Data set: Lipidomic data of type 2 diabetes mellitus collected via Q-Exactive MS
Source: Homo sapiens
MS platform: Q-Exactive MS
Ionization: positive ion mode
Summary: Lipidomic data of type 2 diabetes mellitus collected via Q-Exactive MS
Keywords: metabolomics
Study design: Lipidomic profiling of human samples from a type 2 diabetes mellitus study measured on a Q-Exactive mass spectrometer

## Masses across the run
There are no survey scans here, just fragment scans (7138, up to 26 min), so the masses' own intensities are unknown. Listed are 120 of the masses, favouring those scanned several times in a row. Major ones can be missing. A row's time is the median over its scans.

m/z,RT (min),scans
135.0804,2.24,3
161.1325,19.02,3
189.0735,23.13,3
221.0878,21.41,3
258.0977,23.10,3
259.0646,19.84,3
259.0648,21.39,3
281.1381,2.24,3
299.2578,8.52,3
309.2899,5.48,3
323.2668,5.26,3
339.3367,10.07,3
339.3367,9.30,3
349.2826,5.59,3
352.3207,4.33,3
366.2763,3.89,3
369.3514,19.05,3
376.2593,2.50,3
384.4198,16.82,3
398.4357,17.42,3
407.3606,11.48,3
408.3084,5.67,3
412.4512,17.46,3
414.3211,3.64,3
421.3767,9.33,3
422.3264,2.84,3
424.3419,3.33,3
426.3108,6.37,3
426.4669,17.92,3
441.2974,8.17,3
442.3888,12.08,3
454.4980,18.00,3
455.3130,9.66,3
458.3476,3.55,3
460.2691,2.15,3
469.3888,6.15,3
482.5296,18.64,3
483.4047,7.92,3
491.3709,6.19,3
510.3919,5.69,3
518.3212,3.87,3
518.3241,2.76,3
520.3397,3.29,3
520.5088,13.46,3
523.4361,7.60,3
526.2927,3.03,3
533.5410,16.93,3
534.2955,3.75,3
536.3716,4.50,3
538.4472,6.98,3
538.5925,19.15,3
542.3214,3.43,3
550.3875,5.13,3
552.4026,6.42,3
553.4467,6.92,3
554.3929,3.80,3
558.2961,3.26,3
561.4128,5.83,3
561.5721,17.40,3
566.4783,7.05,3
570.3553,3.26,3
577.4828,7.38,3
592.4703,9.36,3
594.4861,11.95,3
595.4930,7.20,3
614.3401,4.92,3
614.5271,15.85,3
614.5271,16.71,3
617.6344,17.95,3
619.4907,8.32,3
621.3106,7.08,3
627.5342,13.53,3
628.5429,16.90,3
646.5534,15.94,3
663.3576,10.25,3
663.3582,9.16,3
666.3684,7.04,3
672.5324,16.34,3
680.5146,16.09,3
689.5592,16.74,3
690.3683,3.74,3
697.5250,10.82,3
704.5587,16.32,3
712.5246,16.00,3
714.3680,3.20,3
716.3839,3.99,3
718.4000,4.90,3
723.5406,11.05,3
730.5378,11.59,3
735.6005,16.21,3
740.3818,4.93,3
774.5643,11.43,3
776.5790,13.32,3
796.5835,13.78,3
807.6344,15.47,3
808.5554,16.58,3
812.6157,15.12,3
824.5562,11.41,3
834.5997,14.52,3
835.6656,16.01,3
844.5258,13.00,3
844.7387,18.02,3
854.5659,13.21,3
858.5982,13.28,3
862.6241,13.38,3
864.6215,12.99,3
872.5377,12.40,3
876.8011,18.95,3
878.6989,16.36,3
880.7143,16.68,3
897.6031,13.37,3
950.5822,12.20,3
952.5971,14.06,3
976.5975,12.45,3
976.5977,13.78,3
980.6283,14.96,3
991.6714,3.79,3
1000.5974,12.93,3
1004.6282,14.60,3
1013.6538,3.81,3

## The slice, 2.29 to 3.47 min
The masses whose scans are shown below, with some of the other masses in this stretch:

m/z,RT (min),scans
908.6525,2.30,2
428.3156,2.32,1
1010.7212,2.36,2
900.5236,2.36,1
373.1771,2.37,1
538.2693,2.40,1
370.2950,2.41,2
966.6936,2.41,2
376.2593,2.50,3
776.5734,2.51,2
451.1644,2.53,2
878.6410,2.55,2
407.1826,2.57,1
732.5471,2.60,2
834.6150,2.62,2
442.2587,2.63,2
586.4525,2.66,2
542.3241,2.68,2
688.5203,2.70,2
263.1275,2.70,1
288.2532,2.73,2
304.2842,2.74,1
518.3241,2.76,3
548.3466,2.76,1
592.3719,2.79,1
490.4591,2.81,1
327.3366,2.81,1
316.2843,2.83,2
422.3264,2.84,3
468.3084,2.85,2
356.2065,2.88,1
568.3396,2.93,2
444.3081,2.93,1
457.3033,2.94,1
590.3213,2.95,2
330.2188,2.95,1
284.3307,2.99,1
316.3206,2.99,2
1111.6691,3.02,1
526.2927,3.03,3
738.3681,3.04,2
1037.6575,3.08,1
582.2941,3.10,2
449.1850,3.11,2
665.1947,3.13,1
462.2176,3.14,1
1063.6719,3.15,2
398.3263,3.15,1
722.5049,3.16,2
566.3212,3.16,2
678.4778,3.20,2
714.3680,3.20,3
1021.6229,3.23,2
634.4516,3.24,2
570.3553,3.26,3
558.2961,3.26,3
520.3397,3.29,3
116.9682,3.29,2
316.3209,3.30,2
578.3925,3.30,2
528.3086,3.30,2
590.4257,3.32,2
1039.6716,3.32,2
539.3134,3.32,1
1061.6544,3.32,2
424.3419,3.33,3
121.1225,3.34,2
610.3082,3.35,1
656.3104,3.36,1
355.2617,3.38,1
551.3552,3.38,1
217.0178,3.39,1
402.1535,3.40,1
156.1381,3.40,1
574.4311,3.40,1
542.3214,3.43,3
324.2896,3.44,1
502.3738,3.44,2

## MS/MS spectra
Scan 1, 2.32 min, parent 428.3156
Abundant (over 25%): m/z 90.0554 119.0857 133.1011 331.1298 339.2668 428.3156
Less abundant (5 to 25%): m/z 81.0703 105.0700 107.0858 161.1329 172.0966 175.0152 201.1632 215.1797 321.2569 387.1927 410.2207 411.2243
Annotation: [M+H-2H2O]+ of C27H45NO5; a weak lead is Alanine conjugated chenodeoxycholic acid, CC(NC(=O)CCC(C)C1CCC2C3C(O)CC4CC(O)CCC4(C)C3CCC12C)C(=O)O or something close to it.
Peak assignments: 81.0703: C6H9+ | 90.0554: C3H8NO2+ | 105.0700: C8H9+ | 107.0858: C8H11+ | 119.0857: C9H11+ | 133.1011: C10H13+ | 161.1329: C12H17+ | 172.0966: C8H14NO3+ | 215.1797: C16H23+ | 428.3156: C27H42NO3+ (precursor)

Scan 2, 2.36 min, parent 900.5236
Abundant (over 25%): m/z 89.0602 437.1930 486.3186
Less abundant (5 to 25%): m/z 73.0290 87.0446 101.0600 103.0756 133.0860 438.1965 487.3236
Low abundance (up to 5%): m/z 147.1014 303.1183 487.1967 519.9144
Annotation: Low-mass fragments fit 133.0860 C6H13O3+, 103.0756 C5H11O2+, 101.0600 C5H9O2+, 89.0602 C4H9O2+, 87.0446 C4H7O2+, 73.0290 C3H5O2+. Possible markers: 89.0602 (polyethylene glycol unit).

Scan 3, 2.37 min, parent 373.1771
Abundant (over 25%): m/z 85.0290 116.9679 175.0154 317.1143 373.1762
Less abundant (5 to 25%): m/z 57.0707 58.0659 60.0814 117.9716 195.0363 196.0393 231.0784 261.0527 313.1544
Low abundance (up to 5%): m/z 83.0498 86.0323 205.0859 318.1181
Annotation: Low-mass fragments fit 85.0290 C4H5O2+, 60.0814 C3H10N+. Possible markers: 85.0290 (the acylcarnitine marker).

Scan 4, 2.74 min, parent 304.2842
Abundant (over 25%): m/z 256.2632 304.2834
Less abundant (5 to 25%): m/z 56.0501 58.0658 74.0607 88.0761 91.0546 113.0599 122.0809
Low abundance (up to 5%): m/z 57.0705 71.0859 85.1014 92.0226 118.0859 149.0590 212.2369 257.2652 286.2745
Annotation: Low-mass fragments fit 91.0546 C7H7+, 88.0761 C4H10NO+, 74.0607 C3H8NO+, 71.0859 C5H11+, 58.0658 C3H8N+, 57.0705 C4H9+, 56.0501 C3H6N+. Possible markers: 91.0546 (benzyl or tropylium).

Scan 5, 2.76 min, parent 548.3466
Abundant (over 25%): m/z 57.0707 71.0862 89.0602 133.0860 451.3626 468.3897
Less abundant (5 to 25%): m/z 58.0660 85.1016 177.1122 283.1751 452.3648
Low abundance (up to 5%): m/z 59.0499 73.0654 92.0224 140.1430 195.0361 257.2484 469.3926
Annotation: [M+NH4]+ of C24H50O10S; a weak lead is CCCCCCCCCCCCOCCOCCOCCOCCOCCOCCOS(=O)(=O)O or something close to it.
Peak assignments: 57.0707: C4H9+ | 71.0862: C5H11+ | 73.0654: C4H9O+ | 85.1016: C6H13+ | 89.0602: C4H9O2+ | 133.0860: C6H13O3+ | 177.1122: C8H17O4+ | 283.1751: C12H27O7+

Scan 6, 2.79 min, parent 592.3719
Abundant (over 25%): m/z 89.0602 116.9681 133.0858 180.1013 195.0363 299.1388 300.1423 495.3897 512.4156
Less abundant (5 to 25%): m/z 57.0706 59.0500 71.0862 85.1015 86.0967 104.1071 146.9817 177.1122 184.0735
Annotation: Ion formula probably C26H58NO11S+.
Peak assignments: 57.0706: C4H9+ | 59.0500: C3H7O+ | 71.0862: C5H11+ | 85.1015: C6H13+ | 89.0602: C4H9O2+ | 133.0858: C6H13O3+ | 177.1122: C8H17O4+ | 195.0363: C9H9NO2S+• | 495.3897: C26H55O8+

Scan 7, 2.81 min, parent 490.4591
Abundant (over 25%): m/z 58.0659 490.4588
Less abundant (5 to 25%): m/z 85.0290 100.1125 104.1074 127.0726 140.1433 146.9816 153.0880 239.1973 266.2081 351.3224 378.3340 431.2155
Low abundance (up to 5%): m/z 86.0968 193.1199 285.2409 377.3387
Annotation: Low-mass fragments fit 140.1433 C9H18N+, 104.1074 C5H14NO+, 100.1125 C6H14N+, 86.0968 C5H12N+, 85.0290 C4H5O2+. Possible markers: 104.1074 (choline).

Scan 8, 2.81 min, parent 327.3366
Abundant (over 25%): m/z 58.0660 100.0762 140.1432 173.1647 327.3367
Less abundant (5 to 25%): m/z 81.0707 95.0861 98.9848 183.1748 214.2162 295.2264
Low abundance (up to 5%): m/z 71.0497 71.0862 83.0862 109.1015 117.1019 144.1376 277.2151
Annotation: Low-mass fragments fit 100.0762 C5H10NO+, 95.0861 C7H11+.

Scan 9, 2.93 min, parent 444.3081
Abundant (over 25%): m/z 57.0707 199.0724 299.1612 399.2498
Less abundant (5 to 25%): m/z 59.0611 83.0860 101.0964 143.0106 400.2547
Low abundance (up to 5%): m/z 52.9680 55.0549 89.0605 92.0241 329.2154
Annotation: Composition C25H43NNaO4+; not identified further. This ion alone may not settle the call.

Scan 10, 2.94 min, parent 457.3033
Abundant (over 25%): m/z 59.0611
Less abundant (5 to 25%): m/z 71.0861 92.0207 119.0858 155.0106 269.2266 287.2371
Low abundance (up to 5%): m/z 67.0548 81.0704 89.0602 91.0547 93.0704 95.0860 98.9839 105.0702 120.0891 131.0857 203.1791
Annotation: Low-mass fragments fit 119.0858 C9H11+, 71.0861 C5H11+.

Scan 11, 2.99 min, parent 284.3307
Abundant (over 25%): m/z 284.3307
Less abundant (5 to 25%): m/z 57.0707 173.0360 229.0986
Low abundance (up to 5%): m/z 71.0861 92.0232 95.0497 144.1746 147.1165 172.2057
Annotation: Ion formula probably C19H42N+.

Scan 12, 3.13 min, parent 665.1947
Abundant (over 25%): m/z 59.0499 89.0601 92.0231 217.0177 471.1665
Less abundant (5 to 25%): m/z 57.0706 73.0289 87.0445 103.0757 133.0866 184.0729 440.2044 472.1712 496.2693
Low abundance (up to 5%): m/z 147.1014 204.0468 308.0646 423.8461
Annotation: Low-mass fragments fit 133.0866 C6H13O3+, 103.0757 C5H11O2+, 89.0601 C4H9O2+, 87.0445 C4H7O2+, 73.0289 C3H5O2+, 57.0706 C4H9+. Possible markers: 89.0601 (polyethylene glycol unit).

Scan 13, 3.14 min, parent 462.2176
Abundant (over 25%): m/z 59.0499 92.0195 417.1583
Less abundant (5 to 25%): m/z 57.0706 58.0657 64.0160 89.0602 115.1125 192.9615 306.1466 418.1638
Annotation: Low-mass fragments fit 115.1125 C7H15O+, 89.0602 C4H9O2+, 58.0657 C3H8N+.

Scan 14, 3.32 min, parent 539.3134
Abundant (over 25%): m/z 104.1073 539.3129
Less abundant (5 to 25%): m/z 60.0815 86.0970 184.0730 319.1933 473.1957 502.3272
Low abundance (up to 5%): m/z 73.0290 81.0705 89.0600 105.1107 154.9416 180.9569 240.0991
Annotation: Low-mass fragments fit 104.1073 C5H14NO+, 86.0970 C5H12N+, 60.0815 C3H10N+. Possible markers: 104.1073 (choline).

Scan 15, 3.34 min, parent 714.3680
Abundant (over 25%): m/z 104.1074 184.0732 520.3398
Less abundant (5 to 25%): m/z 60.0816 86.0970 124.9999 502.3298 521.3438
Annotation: Low-mass fragments fit 104.1074 C5H14NO+, 86.0970 C5H12N+. Possible markers: 104.1074 (choline).

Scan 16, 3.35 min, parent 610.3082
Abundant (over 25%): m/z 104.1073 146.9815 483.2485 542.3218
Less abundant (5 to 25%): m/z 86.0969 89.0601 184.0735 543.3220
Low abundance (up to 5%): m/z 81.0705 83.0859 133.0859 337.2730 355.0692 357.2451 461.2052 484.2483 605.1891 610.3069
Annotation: Low-mass fragments fit 104.1073 C5H14NO+, 89.0601 C4H9O2+, 86.0969 C5H12N+. Possible markers: 104.1073 (choline).

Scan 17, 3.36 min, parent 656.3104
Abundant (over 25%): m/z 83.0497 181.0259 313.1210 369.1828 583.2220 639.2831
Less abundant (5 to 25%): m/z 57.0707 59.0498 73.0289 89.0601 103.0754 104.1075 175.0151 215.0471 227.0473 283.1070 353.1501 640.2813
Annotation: Low-mass fragments fit 104.1075 C5H14NO+, 103.0754 C5H11O2+, 89.0601 C4H9O2+, 83.0497 C5H7O+, 73.0289 C3H5O2+, 59.0498 C3H7O+. Possible markers: 89.0601 (polyethylene glycol unit).

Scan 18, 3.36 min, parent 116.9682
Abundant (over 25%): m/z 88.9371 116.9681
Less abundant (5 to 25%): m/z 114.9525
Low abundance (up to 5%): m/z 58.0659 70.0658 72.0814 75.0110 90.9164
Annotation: Likely inorganic or metal-containing ion.

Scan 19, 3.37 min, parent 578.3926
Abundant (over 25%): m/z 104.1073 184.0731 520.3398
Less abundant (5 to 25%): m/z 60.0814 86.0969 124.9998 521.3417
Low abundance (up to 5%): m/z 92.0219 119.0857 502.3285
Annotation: Low-mass fragments fit 104.1073 C5H14NO+, 86.0969 C5H12N+, 60.0814 C3H10N+. Possible markers: 104.1073 (choline).

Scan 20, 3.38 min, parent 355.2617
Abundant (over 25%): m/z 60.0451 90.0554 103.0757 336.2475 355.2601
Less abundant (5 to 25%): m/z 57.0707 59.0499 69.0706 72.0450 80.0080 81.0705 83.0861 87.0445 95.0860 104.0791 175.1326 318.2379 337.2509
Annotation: Ion formula probably C19H35N2O4+.
Peak assignments: 57.0707: C4H9+ | 59.0499: C3H7O+ | 60.0451: C2H6NO+ | 69.0706: C5H9+ | 72.0450: C3H6NO+ | 81.0705: C6H9+ | 83.0861: C6H11+ | 87.0445: C4H7O2+ | 90.0554: C3H8NO2+ | 95.0860: C7H11+ | 103.0757: C5H11O2+ | 175.1326: C9H19O3+ | 355.2601: C19H35N2O4+ (precursor)

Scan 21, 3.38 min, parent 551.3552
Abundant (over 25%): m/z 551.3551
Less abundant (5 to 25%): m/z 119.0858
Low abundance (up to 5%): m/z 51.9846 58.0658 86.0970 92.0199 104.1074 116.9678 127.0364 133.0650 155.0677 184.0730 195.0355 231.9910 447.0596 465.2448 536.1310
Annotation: Ion formula probably C29H52NaO8+. This ion alone may not settle the call.
Peak assignments: 119.0858: C9H11+ | 127.0364: C4H8NaO3+ | 133.0650: C9H9O+ | 155.0677: C6H12NaO3+ | 551.3551: C29H52NaO8+ (precursor)

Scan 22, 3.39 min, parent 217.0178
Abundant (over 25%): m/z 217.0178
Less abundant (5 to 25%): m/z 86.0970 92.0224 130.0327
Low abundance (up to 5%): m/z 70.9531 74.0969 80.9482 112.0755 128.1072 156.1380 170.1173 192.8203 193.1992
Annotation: Unknown.

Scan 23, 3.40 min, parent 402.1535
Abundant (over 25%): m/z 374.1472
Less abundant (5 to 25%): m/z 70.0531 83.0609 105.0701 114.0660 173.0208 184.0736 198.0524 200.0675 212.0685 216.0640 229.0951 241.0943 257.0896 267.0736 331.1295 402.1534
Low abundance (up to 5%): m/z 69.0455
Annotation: Low-mass fragments fit 114.0660 C4H8N3O+, 105.0701 C8H9+, 83.0609 C4H7N2+.

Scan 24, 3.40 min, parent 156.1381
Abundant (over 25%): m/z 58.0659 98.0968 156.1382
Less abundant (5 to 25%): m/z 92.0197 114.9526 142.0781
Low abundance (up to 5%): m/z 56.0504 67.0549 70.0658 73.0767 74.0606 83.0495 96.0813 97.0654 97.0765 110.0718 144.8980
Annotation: Tentatively Triacetonamine, CC1(C)CC(=O)CC(C)(C)N1 (C9H17NO, [M+H]+).
Peak assignments: 58.0659: C3H8N+ | 74.0606: C3H8NO+ | 96.0813: C6H10N+ | 98.0968: C6H12N+ | 156.1382: C9H18NO+ (precursor)
Possible structures for C9H17NO [M+H]+ (probability): 0.65 Triacetonamine, CC1(C)CC(=O)CC(C)(C)N1 | 0.35 something else

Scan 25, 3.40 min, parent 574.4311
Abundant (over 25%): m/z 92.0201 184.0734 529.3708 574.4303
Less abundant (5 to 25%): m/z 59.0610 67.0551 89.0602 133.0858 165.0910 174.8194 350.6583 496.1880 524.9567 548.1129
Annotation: Low-mass fragments fit 89.0602 C4H9O2+, 59.0610 C2H7N2+. Possible markers: 89.0602 (polyethylene glycol unit).

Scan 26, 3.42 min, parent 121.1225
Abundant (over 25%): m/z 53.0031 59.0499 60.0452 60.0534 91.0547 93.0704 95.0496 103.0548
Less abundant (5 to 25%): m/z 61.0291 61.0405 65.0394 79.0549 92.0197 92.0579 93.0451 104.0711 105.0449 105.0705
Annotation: No confident match or formula.

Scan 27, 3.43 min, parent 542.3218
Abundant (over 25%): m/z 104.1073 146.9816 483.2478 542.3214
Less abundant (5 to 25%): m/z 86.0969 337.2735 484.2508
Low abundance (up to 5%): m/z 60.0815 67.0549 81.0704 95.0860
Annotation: Ion C26H50NNaO7P+, likely [M+Na]+ of C26H50NO7P; structure open. Likely class: Glycerophospholipids.
Peak assignments: 86.0969: C5H12N+ | 104.1073: C5H14NO+ | 146.9816: C2H5NaO4P+ | 542.3214: C26H50NNaO7P+ (precursor)

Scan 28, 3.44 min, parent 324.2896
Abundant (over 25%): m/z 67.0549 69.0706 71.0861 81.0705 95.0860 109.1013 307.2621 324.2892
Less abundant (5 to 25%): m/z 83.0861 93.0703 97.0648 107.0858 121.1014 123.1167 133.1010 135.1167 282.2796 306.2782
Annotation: Composition C20H38NO2+; not identified further.
Peak assignments: 67.0549: C5H7+ | 69.0706: C5H9+ | 71.0861: C5H11+ | 81.0705: C6H9+ | 83.0861: C6H11+ | 93.0703: C7H9+ | 95.0860: C7H11+ | 97.0648: C6H9O+ | 107.0858: C8H11+ | 109.1013: C8H13+ | 121.1014: C9H13+ | 123.1167: C9H15+ | 133.1010: C10H13+ | 135.1167: C10H15+ | 282.2796: C18H36NO+ | 324.2892: C20H38NO2+ (precursor)

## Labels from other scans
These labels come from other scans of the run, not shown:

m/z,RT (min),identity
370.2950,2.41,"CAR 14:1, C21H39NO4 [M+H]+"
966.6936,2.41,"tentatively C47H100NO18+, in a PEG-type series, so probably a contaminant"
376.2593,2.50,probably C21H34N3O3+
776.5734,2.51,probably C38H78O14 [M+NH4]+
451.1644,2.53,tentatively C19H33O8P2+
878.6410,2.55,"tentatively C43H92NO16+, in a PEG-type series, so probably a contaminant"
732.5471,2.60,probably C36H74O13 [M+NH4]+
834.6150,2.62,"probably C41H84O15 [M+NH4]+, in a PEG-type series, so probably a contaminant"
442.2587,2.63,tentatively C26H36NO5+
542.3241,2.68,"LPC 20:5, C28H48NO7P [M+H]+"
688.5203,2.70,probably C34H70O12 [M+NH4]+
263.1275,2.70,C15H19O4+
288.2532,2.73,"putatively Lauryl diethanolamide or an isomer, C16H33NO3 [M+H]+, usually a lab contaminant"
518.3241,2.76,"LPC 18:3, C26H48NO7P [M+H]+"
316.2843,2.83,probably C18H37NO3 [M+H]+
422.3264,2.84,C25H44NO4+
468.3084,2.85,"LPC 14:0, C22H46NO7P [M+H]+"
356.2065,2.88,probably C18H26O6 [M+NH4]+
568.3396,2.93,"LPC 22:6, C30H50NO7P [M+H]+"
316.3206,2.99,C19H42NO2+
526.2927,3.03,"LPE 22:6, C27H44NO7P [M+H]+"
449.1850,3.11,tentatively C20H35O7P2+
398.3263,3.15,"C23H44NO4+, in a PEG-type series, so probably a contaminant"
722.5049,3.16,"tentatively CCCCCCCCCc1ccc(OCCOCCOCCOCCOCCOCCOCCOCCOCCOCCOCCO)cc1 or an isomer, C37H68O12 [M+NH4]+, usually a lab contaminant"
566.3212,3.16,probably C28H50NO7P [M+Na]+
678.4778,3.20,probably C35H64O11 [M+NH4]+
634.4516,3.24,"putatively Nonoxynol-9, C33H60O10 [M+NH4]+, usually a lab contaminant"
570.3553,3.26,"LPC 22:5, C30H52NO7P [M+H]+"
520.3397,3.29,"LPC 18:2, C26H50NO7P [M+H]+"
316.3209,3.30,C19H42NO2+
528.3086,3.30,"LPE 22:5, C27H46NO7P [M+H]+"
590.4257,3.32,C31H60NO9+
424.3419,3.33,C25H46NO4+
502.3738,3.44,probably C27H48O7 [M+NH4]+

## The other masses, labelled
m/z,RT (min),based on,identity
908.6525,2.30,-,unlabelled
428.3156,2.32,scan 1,"tentatively Alanine conjugated chenodeoxycholic acid or an isomer, C27H45NO5 [M+H-2H2O]+"
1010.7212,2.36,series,"likely an ethoxylated polymer, in a series 44.026 Da apart in neutral mass"
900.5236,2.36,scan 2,unlabelled
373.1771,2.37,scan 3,unlabelled
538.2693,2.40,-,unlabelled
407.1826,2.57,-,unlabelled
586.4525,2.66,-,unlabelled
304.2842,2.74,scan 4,unlabelled
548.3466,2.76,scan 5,"tentatively CCCCCCCCCCCCOCCOCCOCCOCCOCCOCCOS(=O)(=O)O or an isomer, C24H50O10S [M+NH4]+, usually a lab contaminant"
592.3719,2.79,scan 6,tentatively C26H58NO11S+
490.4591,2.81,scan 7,unlabelled
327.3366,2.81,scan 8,unlabelled
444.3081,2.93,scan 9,probably C25H43NNaO4+
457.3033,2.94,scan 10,unlabelled
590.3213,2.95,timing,probably [M+Na]+ of the molecule that gives 568.3396 (LPC 22:6)
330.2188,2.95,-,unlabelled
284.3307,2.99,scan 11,tentatively C19H42N+
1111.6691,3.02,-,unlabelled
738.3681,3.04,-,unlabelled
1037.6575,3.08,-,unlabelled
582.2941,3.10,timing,probably [M+K]+ of the molecule that gives 566.3212 (C28H50NO7P)
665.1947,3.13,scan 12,unlabelled
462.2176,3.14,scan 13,unlabelled
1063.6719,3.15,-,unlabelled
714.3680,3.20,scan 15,unlabelled
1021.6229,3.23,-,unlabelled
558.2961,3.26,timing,probably [M+K]+ of the molecule that gives 520.3397 (LPC 18:2)
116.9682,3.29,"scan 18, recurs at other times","probably an inorganic or metal-containing ion (perhaps background, or a peak's tail)"
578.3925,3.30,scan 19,unlabelled
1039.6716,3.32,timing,probably [2M+H]+ of the molecule that gives 520.3397 (LPC 18:2)
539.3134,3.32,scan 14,unlabelled
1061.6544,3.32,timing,probably [2M+Na]+ of the molecule that gives 520.3397 (LPC 18:2)
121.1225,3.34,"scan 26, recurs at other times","unlabelled (perhaps background, or a peak's tail)"
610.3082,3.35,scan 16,unlabelled
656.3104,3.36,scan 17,unlabelled
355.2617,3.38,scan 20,tentatively C19H35N2O4+
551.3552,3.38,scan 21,tentatively C29H52NaO8+
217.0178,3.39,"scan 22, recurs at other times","unlabelled (perhaps background, or a peak's tail)"
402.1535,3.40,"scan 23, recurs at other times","unlabelled (perhaps background, or a peak's tail)"
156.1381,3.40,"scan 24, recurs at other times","tentatively Triacetonamine, C9H17NO [M+H]+, usually a lab contaminant (perhaps background, or a peak's tail)"
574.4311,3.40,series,"likely an ethoxylated polymer, in a series 44.026 Da apart in neutral mass"
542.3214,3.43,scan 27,probably C26H50NO7P [M+Na]+
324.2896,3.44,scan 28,C20H38NO2+

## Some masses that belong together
- At 2.93 min, 2 masses probably come from one molecule, LPC 22:6 (C30H50NO7P): 568.3396 [M+H]+ and 590.3213 [M+Na]+.
- At 3.16 min, 2 masses probably come from one molecule, C28H50NO7P: 566.3212 [M+Na]+ and 582.2941 [M+K]+.
- At 3.29 min, 4 masses probably come from one molecule, LPC 18:2 (C26H50NO7P): 520.3397 [M+H]+, 558.2961 [M+K]+, 1039.6716 [2M+H]+ and 1061.6544 [2M+Na]+.